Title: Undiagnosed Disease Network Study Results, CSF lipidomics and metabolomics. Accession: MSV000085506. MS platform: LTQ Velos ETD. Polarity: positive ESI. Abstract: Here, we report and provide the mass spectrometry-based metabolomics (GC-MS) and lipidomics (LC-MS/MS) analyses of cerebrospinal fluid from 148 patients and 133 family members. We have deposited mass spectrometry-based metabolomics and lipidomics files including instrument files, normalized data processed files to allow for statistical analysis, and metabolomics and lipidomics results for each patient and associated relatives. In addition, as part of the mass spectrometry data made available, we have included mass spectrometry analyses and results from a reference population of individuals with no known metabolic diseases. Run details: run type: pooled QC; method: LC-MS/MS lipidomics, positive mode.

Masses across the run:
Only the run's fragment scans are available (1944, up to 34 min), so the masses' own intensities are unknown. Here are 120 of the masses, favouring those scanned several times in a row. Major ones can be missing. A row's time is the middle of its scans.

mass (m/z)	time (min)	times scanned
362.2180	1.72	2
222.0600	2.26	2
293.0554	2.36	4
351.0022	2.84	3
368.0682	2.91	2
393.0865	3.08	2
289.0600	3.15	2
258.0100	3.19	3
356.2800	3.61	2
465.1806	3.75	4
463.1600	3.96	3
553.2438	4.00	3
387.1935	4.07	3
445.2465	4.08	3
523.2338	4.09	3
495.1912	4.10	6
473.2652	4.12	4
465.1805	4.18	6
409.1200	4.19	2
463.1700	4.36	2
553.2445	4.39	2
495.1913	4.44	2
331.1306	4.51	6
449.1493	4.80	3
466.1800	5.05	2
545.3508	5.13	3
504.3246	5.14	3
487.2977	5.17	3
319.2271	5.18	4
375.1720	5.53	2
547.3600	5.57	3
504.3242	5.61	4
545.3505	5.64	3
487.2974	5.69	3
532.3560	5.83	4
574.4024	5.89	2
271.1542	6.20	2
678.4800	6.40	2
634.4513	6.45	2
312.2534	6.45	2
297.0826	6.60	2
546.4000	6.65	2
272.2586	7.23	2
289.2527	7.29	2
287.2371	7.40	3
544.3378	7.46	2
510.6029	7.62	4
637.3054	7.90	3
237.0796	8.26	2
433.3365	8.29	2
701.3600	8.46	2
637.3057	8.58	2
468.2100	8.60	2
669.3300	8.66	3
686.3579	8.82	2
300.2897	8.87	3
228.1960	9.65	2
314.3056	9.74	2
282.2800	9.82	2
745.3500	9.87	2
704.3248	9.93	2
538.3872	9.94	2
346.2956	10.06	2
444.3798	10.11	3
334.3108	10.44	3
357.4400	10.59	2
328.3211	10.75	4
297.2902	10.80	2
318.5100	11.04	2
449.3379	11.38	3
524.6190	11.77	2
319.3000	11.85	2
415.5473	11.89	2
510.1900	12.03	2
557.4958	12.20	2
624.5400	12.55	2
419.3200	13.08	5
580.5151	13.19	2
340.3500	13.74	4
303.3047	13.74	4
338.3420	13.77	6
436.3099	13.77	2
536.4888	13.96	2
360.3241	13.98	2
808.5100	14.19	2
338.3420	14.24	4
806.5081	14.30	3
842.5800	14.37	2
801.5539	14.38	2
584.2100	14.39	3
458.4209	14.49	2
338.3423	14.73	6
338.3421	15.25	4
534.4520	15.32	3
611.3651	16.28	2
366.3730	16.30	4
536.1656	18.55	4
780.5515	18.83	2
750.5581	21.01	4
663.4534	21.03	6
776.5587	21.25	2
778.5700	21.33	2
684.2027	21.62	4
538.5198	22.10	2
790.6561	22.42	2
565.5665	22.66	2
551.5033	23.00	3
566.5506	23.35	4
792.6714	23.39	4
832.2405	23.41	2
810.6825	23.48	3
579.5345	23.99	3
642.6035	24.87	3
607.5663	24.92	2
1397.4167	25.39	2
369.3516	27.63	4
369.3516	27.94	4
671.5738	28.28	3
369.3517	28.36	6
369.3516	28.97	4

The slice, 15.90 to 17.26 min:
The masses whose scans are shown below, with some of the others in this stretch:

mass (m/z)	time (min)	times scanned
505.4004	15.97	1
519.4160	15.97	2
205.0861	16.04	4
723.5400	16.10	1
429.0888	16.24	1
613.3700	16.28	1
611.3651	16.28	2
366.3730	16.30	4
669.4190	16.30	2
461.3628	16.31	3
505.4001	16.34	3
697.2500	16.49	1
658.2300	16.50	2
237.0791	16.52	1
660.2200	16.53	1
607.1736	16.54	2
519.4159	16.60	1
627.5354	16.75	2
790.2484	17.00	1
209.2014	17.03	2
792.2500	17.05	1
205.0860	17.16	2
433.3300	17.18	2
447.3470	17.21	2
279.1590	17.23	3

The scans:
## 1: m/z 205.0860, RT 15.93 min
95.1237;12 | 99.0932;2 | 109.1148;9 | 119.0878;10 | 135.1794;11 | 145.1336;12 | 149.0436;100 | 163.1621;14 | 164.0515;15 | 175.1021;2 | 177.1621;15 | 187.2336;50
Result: Ion formula C12H13O3+; adduct and structure open. This scan alone may not settle the call. Some main peaks are unassigned, so the spectrum may be mixed.

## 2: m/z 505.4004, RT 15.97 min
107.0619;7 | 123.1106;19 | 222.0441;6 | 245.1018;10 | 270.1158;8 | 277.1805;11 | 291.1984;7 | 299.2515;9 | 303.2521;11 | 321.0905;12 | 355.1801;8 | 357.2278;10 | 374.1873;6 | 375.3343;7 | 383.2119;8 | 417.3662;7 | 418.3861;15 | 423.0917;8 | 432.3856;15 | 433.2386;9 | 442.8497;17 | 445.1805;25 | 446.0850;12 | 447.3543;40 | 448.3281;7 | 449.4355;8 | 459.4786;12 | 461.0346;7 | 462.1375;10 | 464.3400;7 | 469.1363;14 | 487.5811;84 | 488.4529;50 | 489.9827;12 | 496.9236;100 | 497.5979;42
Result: Ion formula probably C30H53N2O4+. This scan alone may not settle the call.

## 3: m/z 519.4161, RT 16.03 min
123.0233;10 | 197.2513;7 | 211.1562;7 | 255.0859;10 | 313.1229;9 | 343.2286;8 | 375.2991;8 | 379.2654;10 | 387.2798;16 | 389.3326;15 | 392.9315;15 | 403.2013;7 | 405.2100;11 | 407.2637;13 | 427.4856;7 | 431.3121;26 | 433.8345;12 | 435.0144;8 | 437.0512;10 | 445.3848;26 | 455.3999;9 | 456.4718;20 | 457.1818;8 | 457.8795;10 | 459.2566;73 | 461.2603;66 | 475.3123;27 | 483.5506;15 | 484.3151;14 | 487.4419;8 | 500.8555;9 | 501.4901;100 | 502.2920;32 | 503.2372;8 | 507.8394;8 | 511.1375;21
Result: Ion formula probably C31H55N2O4+. This scan alone may not settle the call.

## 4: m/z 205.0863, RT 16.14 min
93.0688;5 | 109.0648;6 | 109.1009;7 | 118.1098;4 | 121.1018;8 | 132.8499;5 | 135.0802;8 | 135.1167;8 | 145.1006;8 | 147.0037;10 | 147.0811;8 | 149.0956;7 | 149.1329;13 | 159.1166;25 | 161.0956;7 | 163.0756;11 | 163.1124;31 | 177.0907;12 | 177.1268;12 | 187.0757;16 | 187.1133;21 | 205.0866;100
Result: Losses from the precursor: H2O to 187.0757, CO to 177.0907, C2H2O to 163.0756, CO2 to 161.0956. Ion formula probably C12H13O3+. This scan alone may not settle the call.

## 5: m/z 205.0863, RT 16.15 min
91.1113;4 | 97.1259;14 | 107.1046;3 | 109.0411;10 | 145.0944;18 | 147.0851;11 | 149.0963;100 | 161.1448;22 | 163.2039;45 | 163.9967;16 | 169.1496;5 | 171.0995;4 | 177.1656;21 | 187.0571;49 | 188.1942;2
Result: Ion formula probably C12H13O3+. This scan alone may not settle the call.

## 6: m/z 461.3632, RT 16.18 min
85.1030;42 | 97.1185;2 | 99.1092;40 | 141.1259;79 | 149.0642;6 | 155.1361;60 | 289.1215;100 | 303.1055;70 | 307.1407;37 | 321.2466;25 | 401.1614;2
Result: Ion formula C29H49O4+; adduct and structure open. This scan alone may not settle the call. Some main peaks are unassigned, so the spectrum may be mixed.

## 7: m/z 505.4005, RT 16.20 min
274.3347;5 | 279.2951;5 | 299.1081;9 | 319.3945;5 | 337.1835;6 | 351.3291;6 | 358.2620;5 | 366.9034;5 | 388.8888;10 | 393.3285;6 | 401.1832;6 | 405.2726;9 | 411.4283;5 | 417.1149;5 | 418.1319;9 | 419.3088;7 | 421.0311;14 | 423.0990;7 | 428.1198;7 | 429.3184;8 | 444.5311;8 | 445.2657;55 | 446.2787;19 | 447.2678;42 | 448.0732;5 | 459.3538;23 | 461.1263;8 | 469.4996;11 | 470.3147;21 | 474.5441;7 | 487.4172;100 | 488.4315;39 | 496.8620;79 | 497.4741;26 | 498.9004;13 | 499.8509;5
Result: Ion formula probably C30H53N2O4+. This scan alone may not settle the call. Some main peaks are unassigned, so the spectrum may be mixed.

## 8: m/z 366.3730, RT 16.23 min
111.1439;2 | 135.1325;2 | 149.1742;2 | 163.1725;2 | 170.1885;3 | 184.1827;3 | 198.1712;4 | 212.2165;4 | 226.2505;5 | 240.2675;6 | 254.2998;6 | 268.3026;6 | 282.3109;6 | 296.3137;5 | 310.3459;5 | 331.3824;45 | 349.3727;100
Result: Ion formula C24H48NO+; adduct and structure open. This scan alone may not settle the call.

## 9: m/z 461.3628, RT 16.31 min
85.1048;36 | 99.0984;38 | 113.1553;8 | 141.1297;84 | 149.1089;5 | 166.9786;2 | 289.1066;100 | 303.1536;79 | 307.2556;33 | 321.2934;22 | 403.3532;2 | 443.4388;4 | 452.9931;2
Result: Ion formula C29H49O4+; adduct and structure open. This scan alone may not settle the call. Some main peaks are unassigned, so the spectrum may be mixed.

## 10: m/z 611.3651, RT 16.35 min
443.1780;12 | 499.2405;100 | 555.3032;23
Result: Losses from the precursor: C4H8 to 555.3032. Peaks explained: 555.3032 C36H44O3P+, 499.2405 C32H36O3P+, 443.1780 C28H28O3P+. Ion formula probably C40H52O3P+.
Chance of each structure for C40H51O3P [M+H]+: CC(C)(C)c1ccc(OP(Oc2ccc(-c3ccccc3)cc2)Oc2ccc(C(C)(C)C)cc2C(C)(C)C)c(C(C)(C)C)c1 (in silico) (10%); none of these (90%)

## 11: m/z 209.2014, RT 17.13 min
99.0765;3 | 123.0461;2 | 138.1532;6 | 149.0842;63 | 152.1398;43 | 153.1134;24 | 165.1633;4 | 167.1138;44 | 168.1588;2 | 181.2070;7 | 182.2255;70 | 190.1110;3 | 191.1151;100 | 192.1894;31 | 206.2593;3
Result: Ion formula C13H25N2+; adduct and structure open. This scan alone may not settle the call.

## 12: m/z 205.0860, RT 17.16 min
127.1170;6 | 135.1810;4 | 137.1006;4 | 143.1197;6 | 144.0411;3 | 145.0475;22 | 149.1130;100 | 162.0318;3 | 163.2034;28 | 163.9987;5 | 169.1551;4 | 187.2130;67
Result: Ion formula probably C12H13O3+. This scan alone may not settle the call. Some main peaks are unassigned, so the spectrum may be mixed.

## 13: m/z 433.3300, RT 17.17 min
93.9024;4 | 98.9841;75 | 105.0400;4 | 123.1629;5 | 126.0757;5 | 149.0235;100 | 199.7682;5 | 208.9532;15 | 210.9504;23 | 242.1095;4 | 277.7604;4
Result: Ion formula probably C27H45O4+.

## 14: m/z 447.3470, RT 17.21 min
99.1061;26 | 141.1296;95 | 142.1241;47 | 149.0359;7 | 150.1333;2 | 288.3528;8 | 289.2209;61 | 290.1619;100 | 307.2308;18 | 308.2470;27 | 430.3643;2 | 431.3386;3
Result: Ion formula probably C28H47O4+. This scan alone may not settle the call. Some main peaks are unassigned, so the spectrum may be mixed.

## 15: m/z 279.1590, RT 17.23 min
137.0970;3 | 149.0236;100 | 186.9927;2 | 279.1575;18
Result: C16H23O4+; most likely C16H22O4 as [M+H]+. No structure assigned. Class: Benzene and substituted derivatives.

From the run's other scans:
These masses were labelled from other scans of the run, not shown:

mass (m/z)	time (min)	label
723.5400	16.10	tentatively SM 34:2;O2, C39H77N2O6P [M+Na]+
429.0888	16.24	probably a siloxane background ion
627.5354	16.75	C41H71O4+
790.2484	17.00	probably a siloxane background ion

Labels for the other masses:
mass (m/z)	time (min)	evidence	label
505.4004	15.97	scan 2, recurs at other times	tentatively C30H53N2O4+ (perhaps background, or a peak's tail)
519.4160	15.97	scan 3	tentatively C31H55N2O4+
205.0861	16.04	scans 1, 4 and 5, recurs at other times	probably C12H13O3+ (the spectrum may be mixed) (perhaps background, or a peak's tail)
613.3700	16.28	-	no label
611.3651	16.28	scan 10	tentatively C40H52O3P+
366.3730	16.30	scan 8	probably C24H48NO+
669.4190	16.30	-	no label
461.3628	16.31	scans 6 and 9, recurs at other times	probably C29H49O4+ (the spectrum may be mixed) (perhaps background, or a peak's tail)
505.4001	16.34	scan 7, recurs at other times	tentatively C30H53N2O4+ (the spectrum may be mixed) (perhaps background, or a peak's tail)
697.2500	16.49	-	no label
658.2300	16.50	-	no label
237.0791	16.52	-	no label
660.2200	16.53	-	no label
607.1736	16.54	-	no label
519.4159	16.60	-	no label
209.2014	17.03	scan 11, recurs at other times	probably C13H25N2+ (perhaps background, or a peak's tail)
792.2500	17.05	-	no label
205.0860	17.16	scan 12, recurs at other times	tentatively C12H13O3+ (the spectrum may be mixed) (perhaps background, or a peak's tail)
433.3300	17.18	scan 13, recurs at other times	tentatively C27H45O4+ (perhaps background, or a peak's tail)
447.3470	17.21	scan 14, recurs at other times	tentatively C28H47O4+ (the spectrum may be mixed) (perhaps background, or a peak's tail)
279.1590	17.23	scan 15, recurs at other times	probably C16H22O4 [M+H]+ (perhaps background, or a peak's tail)